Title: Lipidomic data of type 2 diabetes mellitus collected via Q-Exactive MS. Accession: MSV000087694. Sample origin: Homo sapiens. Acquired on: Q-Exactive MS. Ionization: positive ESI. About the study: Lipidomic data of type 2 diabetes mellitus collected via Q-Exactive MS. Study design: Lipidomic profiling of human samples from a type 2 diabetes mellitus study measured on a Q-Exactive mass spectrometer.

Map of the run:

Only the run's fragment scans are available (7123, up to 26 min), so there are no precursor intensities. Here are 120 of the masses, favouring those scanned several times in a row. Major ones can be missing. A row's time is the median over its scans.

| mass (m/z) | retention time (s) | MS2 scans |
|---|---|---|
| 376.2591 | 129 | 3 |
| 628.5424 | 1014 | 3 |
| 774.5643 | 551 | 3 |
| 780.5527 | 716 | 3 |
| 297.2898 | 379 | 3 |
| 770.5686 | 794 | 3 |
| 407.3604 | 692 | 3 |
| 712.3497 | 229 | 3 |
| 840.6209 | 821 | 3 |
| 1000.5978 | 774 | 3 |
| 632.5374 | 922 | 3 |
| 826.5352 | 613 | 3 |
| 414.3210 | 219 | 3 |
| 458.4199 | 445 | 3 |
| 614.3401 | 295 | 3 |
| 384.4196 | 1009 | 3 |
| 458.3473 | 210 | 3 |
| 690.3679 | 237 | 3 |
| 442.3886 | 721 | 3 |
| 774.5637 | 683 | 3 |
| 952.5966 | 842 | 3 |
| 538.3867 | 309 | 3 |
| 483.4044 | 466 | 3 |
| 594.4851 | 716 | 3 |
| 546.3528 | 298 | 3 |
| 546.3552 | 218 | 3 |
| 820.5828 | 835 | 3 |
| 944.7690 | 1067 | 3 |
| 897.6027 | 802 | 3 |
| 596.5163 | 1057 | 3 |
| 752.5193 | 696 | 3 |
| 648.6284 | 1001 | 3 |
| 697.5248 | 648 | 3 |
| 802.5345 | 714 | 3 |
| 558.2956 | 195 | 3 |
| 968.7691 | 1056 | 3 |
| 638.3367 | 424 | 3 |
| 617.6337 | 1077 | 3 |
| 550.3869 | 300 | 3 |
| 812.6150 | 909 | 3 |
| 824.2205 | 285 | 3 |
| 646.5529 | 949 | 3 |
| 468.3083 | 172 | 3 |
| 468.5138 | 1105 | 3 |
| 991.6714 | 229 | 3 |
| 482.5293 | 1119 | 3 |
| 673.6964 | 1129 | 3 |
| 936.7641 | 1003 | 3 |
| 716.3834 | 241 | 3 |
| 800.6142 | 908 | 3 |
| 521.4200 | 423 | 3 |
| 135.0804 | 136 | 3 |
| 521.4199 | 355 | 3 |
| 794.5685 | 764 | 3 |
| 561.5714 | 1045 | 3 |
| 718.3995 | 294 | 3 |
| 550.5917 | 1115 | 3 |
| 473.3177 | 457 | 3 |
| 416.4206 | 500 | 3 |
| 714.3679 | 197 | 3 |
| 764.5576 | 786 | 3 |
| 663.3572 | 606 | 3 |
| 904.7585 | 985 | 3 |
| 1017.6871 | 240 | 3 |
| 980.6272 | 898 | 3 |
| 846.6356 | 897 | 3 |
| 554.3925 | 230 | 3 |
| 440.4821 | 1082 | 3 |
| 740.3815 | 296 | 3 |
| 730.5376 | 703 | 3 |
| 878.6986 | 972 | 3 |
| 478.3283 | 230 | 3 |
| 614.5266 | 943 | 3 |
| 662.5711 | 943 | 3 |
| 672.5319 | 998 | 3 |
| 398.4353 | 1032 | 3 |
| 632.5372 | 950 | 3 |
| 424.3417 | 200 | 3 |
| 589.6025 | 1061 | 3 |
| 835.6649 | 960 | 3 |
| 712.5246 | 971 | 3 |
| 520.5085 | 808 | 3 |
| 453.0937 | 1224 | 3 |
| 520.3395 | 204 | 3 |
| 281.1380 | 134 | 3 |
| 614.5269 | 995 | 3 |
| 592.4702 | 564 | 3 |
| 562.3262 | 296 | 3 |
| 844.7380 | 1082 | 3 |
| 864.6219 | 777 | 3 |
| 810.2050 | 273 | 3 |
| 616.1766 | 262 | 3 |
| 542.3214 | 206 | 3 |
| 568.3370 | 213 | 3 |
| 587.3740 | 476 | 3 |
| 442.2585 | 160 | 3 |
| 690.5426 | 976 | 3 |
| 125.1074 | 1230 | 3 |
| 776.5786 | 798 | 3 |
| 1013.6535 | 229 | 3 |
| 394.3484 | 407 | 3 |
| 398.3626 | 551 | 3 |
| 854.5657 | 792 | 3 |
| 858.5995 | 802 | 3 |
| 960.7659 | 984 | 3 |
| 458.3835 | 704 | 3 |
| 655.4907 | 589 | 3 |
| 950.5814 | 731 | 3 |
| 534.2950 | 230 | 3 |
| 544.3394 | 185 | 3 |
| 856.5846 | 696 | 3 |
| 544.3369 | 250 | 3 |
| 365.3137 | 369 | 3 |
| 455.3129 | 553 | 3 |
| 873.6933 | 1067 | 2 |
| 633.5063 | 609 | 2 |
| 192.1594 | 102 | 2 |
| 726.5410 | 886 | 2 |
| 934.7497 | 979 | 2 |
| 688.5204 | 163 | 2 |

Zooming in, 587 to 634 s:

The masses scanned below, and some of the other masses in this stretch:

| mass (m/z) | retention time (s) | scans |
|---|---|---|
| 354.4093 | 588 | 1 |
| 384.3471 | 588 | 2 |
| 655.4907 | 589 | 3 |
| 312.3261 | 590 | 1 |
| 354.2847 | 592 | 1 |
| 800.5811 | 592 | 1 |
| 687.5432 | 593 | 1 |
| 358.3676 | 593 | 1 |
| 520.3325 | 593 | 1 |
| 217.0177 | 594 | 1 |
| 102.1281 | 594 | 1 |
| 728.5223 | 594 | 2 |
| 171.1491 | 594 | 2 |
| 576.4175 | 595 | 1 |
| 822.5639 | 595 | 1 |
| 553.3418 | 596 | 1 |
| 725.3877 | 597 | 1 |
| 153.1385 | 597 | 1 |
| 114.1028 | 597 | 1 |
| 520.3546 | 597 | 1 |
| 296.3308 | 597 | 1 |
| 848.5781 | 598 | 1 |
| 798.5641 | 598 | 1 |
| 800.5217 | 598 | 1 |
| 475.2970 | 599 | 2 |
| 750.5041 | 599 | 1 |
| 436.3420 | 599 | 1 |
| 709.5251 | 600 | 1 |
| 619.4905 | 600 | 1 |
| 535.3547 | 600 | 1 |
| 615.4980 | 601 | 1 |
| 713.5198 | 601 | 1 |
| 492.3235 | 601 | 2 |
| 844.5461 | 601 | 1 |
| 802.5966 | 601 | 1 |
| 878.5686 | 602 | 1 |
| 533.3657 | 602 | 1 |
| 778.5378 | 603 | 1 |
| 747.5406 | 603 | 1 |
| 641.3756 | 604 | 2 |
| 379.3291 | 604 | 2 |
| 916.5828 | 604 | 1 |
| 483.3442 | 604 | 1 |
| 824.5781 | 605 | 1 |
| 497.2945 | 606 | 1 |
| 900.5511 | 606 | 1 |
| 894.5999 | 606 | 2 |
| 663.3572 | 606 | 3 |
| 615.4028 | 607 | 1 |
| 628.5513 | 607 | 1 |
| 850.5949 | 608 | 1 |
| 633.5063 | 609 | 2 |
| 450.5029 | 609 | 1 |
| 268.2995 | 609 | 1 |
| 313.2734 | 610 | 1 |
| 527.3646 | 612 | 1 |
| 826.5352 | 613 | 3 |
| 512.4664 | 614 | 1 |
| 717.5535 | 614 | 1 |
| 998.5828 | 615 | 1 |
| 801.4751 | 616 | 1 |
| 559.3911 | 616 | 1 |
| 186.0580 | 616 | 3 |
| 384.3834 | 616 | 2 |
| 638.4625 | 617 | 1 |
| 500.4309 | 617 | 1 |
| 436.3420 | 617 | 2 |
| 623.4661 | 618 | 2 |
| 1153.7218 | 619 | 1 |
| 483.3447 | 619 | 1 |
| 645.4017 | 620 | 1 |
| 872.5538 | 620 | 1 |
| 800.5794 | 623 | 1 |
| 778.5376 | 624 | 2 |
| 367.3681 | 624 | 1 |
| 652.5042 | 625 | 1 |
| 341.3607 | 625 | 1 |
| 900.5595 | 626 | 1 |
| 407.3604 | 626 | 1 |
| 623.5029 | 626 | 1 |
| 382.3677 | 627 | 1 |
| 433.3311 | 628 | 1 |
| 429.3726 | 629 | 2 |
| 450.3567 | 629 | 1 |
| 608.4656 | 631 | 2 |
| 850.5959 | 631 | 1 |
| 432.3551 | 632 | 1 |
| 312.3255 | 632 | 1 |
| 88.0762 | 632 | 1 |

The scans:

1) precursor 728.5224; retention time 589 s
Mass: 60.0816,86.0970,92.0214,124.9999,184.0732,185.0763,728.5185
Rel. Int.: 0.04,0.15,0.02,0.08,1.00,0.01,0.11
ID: Level 3: PC 32:3 | C40H74NO8P | [M+H]+.

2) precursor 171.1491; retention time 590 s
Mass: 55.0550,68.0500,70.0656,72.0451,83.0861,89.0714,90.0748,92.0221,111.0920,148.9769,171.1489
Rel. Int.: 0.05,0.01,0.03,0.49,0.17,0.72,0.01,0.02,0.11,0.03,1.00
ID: Ion C9H19N2O+, likely [M+H]+ of C9H18N2O; structure open.
Possible structures for C9H18N2O [M+H]+ (probability): 3-Cyclohexyl-1,1-dimethylurea, CN(C)C(=O)NC1CCCCC1 28%; none of these 72%

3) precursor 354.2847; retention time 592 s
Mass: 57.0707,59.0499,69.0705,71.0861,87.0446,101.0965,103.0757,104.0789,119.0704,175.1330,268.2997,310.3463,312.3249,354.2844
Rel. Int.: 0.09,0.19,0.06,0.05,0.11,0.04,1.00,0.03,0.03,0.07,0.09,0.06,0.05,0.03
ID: Ion C17H40NO6+, likely [M+NH4]+ of C17H36O6; structure open. Class: Organooxygen compounds.
Possible structures for C17H36O6 [M+NH4]+ (probability): CCCCOCCOCCOCOCCOCCOCCCC 41%; none of these 59%

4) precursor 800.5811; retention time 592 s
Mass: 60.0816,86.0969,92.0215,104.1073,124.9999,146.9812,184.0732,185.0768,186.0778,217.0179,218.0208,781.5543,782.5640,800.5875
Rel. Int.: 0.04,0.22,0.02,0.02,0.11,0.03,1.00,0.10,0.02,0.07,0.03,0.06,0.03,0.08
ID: Ion formula probably C44H83NO9P+. Class: Glycerophospholipids.

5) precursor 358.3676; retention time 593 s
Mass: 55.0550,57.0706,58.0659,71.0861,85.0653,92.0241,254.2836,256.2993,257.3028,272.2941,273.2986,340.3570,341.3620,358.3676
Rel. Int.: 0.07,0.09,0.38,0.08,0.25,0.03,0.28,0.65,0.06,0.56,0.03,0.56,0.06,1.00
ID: Ion formula C22H48NO2+; adduct and structure open.

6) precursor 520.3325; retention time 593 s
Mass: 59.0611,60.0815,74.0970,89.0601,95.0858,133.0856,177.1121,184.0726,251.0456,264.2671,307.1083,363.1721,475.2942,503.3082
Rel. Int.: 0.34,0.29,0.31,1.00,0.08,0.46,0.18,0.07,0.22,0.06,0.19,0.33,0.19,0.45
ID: Ion formula C22H50NO12+; adduct and structure open. Class: Organooxygen compounds.

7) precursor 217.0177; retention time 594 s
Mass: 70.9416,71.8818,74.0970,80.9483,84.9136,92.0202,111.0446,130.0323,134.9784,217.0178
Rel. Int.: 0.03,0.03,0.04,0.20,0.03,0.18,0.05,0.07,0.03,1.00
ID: Likely inorganic or metal-containing ion. A better scan would help confirm this.

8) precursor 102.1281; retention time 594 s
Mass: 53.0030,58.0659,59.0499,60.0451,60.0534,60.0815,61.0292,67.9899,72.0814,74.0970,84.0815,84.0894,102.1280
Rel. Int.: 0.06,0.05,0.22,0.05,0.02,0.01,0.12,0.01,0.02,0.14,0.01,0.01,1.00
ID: Losses from the precursor: C2H4 to 74.0970. Ion formula probably C6H16N+.

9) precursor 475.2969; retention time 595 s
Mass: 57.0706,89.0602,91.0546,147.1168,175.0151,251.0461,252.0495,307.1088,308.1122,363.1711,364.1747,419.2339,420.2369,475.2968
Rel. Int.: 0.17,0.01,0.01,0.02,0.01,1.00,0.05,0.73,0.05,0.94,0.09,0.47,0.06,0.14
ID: Ion C28H44O4P+, likely [M+H]+ of C28H43O4P; structure open.

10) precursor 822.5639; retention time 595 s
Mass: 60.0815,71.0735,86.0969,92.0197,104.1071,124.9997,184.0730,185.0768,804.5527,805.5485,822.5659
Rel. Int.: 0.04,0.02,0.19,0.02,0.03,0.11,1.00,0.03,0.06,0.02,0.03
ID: Ion C46H81NO9P+, likely [M+H]+ of C46H80NO9P; structure open. Class: Glycerophospholipids.

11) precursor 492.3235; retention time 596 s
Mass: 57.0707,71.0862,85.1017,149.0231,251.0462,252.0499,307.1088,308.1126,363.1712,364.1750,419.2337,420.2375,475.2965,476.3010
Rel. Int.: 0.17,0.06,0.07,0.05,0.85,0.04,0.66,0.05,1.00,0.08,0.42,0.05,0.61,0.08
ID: Appears at about the same time as scan 9, and the two masses fit one molecule, C28H43O4P, as [M+H]+ there and [M+NH4]+ here. So this ion is probably C28H47NO4P+.

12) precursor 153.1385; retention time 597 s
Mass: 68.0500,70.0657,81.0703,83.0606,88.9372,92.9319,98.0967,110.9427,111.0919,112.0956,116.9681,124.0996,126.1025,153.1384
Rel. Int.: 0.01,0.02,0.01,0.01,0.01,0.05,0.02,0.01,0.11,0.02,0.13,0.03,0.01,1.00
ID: Losses from the precursor: C3H6 to 111.0919. Ion formula C9H17N2+; adduct and structure open.

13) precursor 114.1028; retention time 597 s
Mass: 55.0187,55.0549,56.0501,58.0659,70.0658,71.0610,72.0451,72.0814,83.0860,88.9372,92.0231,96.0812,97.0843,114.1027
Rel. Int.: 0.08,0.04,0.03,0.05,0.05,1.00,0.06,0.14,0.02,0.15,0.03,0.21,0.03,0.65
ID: Ion C5H12N3+, likely [M+H]+ of C5H11N3; structure open.

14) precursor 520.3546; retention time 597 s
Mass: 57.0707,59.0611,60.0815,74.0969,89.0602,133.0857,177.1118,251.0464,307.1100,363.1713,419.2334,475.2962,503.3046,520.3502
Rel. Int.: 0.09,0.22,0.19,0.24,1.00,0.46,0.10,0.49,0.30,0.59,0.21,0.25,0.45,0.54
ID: By mass alone: 89.0602 C4H9O2+, 74.0969 C4H12N+.

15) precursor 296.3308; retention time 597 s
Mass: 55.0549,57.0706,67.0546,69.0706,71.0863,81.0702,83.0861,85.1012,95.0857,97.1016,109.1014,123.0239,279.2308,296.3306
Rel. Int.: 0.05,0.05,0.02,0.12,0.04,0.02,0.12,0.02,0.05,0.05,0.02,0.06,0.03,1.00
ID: Ion formula C20H42N+; adduct and structure open.

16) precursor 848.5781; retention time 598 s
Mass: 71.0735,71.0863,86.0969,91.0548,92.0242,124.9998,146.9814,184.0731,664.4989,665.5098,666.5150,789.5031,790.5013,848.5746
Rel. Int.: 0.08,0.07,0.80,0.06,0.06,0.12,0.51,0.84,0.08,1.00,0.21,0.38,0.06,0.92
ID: Probably PC 38:4;O, C46H84NO9P, as [M+Na]+.

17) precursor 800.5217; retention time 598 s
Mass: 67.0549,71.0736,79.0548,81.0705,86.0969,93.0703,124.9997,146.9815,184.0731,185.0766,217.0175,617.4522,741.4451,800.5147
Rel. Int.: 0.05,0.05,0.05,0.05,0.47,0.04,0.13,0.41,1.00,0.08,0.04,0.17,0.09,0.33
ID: Ion formula probably C44H76NNaO8P+. Class: Glycerophospholipids.

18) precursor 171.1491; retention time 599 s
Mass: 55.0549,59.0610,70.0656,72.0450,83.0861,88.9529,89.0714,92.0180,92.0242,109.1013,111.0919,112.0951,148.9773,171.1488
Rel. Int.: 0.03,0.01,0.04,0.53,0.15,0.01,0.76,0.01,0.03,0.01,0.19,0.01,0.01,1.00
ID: Ion C9H19N2O+, likely [M+H]+ of C9H18N2O; structure open.
Possible structures for C9H18N2O [M+H]+ (probability): 3-Cyclohexyl-1,1-dimethylurea, CN(C)C(=O)NC1CCCCC1 28%; none of these 72%

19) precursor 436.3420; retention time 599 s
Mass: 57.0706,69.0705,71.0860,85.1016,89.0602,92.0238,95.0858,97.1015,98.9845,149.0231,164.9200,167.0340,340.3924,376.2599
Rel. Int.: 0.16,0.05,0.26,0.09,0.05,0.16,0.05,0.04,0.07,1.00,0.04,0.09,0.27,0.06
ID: Ion C26H46NO4+, likely [M+NH4]+ of C26H42O4; structure open. Class: Benzene and substituted derivatives.
Possible structures for C26H42O4 [M+NH4]+ (probability): Diisononyl phthalate, CC(C)CCCCCCOC(=O)c1ccccc1C(=O)OCCCCCCC(C)C 6%; Octyl decyl phthalate, CCCCCCCCCCOC(=O)c1ccccc1C(=O)OCCCCCCCC 4%; bis(3,5,5-trimethylhexyl) benzene-1,4-dicarboxylate, CC(CCOC(=O)c1ccc(C(=O)OCCC(C)CC(C)(C)C)cc1)CC(C)(C)C 3%; bis(3,5,5-trimethylhexyl) benzene-1,3-dicarboxylate, CC(CCOC(=O)c1cccc(C(=O)OCCC(C)CC(C)(C)C)c1)CC(C)(C)C 3%; none of these 84%

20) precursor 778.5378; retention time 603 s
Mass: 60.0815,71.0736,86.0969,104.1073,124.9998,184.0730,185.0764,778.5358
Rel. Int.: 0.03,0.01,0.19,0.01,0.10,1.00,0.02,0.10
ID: Level 3: PC 36:6 | C44H76NO8P | [M+H]+.

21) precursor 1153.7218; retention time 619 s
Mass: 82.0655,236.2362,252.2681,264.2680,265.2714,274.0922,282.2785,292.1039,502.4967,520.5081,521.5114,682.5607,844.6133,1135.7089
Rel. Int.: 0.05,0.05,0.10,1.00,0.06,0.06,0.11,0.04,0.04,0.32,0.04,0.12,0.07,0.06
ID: Ion formula C57H105N2O21+; adduct and structure open.

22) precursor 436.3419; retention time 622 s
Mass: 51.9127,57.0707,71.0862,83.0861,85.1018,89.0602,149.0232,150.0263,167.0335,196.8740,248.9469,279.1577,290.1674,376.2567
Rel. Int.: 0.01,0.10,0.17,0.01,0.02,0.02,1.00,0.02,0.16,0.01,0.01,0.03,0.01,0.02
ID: Ion C26H46NO4+, likely [M+NH4]+ of C26H42O4; structure open. Class: Benzene and substituted derivatives.
Possible structures for C26H42O4 [M+NH4]+ (probability): Dinonyl phthalate, CCCCCCCCCOC(=O)c1ccccc1C(=O)OCCCCCCCCC 11%; Octyl decyl phthalate, CCCCCCCCCCOC(=O)c1ccccc1C(=O)OCCCCCCCC 5%; 1-O-heptyl 2-O-undecyl benzene-1,2-dicarboxylate, CCCCCCCCCCCOC(=O)c1ccccc1C(=O)OCCCCCCC 4%; bis(2-ethylheptyl) benzene-1,2-dicarboxylate, CCCCCC(CC)COC(=O)c1ccccc1C(=O)OCC(CC)CCCCC 3%; none of these 77%

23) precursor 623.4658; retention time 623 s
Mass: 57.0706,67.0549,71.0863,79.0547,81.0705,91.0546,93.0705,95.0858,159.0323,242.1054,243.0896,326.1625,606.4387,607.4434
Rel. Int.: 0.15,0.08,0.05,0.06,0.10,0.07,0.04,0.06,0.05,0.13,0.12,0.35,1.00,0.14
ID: By mass alone: 95.0858 C7H11+, 91.0546 C7H7+, 81.0705 C6H9+, 79.0547 C6H7+, 67.0549 C5H7+.

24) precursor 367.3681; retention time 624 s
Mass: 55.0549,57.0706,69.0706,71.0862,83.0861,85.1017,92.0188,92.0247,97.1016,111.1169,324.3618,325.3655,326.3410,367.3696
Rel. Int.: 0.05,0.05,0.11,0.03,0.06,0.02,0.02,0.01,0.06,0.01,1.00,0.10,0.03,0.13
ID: Ion C23H47N2O+, likely [M+H]+ of C23H46N2O; structure open.

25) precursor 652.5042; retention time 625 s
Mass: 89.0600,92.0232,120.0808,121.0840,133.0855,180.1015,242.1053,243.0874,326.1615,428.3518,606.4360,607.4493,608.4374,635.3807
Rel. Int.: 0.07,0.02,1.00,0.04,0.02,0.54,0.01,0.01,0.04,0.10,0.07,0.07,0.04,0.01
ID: Ion formula probably C40H66N3O4+.

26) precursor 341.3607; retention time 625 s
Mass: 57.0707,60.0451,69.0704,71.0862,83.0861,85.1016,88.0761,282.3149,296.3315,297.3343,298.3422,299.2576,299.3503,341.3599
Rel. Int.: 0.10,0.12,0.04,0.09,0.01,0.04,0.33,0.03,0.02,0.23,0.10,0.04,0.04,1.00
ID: Losses from the precursor: C2H2O to 299.3503. Ion C22H46NO+, likely [M+H]+ of C22H45NO; structure open. The selected precursor is its M+1 isotope peak.

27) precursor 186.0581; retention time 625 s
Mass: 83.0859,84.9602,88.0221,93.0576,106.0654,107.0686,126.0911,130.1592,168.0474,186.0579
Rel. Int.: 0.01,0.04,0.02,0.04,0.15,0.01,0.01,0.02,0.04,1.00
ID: Losses from the precursor: H2O to 168.0474. Ion formula probably C8H12NO2S+.

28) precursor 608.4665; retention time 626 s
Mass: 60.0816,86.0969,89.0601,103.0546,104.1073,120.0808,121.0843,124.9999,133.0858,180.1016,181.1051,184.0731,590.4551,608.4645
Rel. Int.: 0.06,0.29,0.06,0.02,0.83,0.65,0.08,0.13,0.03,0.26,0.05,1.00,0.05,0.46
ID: Probably LPC 24:0, C32H66NO7P, as [M+H]+.

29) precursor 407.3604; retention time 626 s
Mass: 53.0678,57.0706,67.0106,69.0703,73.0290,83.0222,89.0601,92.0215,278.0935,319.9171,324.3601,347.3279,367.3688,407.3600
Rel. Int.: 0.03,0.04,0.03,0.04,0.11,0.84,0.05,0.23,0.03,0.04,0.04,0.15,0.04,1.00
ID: By mass alone: 89.0601 C4H9O2+, 73.0290 C3H5O2+.

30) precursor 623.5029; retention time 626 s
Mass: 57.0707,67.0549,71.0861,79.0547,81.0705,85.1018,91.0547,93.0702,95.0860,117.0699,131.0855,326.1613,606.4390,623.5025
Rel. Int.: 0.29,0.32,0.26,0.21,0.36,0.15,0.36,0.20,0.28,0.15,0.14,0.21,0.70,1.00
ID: Ion formula C41H67O4+; adduct and structure open. Class: Glycerolipids.

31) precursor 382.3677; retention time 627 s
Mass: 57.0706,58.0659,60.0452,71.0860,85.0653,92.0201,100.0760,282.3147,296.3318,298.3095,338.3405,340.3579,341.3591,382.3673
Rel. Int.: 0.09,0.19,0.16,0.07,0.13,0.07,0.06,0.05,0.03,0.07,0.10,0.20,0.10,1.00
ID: Losses from the precursor: C2H2O to 340.3579. Ion formula probably C24H48NO2+.

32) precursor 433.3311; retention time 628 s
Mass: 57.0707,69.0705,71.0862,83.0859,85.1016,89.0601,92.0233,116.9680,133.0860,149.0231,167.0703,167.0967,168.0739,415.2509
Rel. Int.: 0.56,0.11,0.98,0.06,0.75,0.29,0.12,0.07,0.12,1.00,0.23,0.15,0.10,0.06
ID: Ion C27H45O4+, likely [M+H]+ of C27H44O4; structure open. Class: Benzene and substituted derivatives.
Possible structures for C27H44O4 [M+H]+ (probability): CC(C)CCCCCCCOC(=O)c1ccccc1C(=O)OCCCCCCC(C)C 14%; 2-O-decyl 1-O-nonyl benzene-1,2-dicarboxylate, CCCCCCCCCCOC(=O)c1ccccc1C(=O)OCCCCCCCCC 9%; none of these 77%

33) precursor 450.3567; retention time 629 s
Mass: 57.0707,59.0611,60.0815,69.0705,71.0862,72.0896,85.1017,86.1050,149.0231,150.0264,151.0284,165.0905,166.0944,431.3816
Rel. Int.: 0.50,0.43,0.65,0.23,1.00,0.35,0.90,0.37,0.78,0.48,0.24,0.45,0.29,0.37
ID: Ion formula probably C27H48NO4+. Another ion of the same compound would help confirm this.

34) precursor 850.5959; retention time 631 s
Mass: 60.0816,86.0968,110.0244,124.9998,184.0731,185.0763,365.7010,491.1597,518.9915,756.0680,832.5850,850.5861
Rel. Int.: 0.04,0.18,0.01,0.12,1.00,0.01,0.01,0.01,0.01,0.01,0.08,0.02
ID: A weak lead: PC 40:6;O, C48H84NO9P, [M+H]+.

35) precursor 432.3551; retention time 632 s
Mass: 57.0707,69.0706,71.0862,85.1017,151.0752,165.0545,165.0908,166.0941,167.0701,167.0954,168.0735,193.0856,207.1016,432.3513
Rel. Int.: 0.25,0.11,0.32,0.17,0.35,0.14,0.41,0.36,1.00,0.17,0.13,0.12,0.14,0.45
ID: By mass alone: 85.1017 C6H13+, 71.0862 C5H11+, 69.0706 C5H9+.

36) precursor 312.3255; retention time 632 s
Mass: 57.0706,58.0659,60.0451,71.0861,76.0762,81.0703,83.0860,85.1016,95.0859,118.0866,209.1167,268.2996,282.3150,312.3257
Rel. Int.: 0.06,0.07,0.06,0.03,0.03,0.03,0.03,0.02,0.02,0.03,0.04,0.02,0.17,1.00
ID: Losses from the precursor: CH2O to 282.3150. Ion formula C20H42NO+; adduct and structure open.

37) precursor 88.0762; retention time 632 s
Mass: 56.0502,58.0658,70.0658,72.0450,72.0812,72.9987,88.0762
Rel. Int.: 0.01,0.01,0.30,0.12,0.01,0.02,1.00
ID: Losses from the precursor: H2O to 70.0658. By mass alone: 72.0450 C3H6NO+, 70.0658 C4H8N+.

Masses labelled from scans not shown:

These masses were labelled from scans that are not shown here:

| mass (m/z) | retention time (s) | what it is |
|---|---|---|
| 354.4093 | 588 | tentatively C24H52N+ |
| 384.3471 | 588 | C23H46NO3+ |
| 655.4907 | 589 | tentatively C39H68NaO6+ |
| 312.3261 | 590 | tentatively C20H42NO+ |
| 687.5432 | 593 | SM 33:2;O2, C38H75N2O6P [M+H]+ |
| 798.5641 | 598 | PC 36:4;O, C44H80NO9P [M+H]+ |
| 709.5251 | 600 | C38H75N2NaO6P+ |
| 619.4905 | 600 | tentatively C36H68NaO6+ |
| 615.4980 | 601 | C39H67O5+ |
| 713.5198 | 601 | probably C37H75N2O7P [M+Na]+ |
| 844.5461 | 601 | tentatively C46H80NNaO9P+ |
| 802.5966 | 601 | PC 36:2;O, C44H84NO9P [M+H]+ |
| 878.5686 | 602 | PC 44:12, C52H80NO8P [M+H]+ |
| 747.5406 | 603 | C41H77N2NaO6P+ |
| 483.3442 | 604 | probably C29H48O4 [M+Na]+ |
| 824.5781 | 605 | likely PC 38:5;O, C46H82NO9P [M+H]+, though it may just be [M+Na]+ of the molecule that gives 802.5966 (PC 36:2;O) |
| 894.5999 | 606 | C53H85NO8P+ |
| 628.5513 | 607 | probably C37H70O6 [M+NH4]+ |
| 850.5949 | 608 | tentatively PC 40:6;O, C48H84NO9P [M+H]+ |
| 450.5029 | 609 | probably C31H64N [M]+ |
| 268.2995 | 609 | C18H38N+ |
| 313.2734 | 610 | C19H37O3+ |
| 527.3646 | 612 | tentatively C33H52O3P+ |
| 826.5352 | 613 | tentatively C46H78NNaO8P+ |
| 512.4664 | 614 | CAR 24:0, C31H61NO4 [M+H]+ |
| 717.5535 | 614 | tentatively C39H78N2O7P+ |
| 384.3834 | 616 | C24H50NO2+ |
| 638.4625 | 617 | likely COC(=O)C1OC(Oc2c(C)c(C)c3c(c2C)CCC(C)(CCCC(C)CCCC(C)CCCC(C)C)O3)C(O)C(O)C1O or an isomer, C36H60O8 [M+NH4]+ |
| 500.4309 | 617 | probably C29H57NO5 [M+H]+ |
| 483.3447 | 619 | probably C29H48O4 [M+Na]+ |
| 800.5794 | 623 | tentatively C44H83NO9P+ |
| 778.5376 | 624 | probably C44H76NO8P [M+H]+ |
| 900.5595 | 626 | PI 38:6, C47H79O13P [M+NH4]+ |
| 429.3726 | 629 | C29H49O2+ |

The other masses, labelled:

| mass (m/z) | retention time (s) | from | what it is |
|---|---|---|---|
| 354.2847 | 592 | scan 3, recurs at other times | probably C17H36O6 [M+NH4]+ (perhaps background, or a peak's tail) |
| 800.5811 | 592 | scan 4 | tentatively C44H83NO9P+ |
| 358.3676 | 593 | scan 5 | probably C22H48NO2+ |
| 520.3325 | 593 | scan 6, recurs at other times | C22H50NO12+ (perhaps background, or a peak's tail) |
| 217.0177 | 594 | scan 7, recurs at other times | probably an inorganic or metal-containing ion (perhaps background, or a peak's tail) |
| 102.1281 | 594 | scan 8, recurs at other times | tentatively C6H16N+ (perhaps background, or a peak's tail) |
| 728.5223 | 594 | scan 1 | PC 32:3, C40H74NO8P [M+H]+ |
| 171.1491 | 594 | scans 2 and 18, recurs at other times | probably C9H18N2O [M+H]+ (perhaps background, or a peak's tail) |
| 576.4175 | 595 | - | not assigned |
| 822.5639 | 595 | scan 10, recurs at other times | probably C46H80NO9P [M+H]+ (perhaps background, or a peak's tail) |
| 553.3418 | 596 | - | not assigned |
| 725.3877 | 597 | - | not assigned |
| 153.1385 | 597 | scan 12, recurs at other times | probably C9H17N2+ (perhaps background, or a peak's tail) |
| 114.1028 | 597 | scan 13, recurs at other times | probably C5H11N3 [M+H]+ (perhaps background, or a peak's tail) |
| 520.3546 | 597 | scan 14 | not assigned |
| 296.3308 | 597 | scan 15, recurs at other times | C20H42N+ (perhaps background, or a peak's tail) |
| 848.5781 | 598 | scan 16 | likely PC 38:4;O, C46H84NO9P [M+Na]+ |
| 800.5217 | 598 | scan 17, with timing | probably [M+Na]+ of the molecule that gives 778.5378 (PC 36:6) |
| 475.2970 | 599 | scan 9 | probably C28H43O4P [M+H]+ |
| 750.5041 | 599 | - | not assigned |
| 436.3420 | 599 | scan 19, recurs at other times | probably C26H42O4 [M+NH4]+ (perhaps background, or a peak's tail) |
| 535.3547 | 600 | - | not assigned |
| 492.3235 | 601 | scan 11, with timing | probably [M+NH4]+ of the molecule that gives 475.2970 (C28H43O4P) |
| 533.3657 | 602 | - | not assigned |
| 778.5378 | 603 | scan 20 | PC 36:6, C44H76NO8P [M+H]+ |
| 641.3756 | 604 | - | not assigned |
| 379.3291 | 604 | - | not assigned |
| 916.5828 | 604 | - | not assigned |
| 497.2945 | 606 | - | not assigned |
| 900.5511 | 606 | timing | probably [M+Na]+ of the molecule that gives 878.5686 (PC 44:12) |
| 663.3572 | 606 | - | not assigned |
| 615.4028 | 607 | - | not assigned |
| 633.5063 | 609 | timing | probably [M+Na]+ of the molecule that gives 628.5513 (C37H70O6) |
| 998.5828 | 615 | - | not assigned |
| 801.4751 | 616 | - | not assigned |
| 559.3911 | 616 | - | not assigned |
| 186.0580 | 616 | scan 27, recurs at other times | tentatively C8H12NO2S+ (perhaps background, or a peak's tail) |
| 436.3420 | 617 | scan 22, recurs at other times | probably C26H42O4 [M+NH4]+ (perhaps background, or a peak's tail) |
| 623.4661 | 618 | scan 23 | not assigned |
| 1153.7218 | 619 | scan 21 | probably C57H105N2O21+ |
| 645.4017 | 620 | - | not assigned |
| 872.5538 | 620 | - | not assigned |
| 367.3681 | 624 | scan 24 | probably C23H46N2O [M+H]+ |
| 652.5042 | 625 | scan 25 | tentatively C40H66N3O4+ |
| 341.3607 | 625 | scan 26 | perhaps an isotope peak of C22H46NO+ |
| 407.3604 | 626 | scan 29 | not assigned |
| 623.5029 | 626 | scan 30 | C41H67O4+ |
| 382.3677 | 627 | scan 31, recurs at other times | tentatively C24H48NO2+ (perhaps background, or a peak's tail) |
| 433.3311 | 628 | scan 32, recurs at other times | probably C27H44O4 [M+H]+ (perhaps background, or a peak's tail) |
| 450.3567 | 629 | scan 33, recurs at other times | tentatively C27H48NO4+ (perhaps background, or a peak's tail) |
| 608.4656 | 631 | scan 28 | likely LPC 24:0, C32H66NO7P [M+H]+ |
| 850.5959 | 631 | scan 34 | tentatively PC 40:6;O, C48H84NO9P [M+H]+ |
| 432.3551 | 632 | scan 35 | not assigned |
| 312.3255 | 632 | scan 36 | C20H42NO+ |
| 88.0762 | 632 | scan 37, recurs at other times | not assigned (perhaps background, or a peak's tail) |

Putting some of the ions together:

- At 599 s, 2 masses probably come from one molecule, C28H43O4P: 475.2970 [M+H]+ and 492.3235 [M+NH4]+.
- At 602 s, 2 masses probably come from one molecule, PC 44:12 (C52H80NO8P): 878.5686 [M+H]+ and 900.5511 [M+Na]+.
- At 603 s, 2 masses probably come from one molecule, PC 36:6 (C44H76NO8P): 778.5378 [M+H]+ and 800.5217 [M+Na]+.
- At 607 s, 2 masses probably come from one molecule, C37H70O6: 628.5513 [M+NH4]+ and 633.5063 [M+Na]+.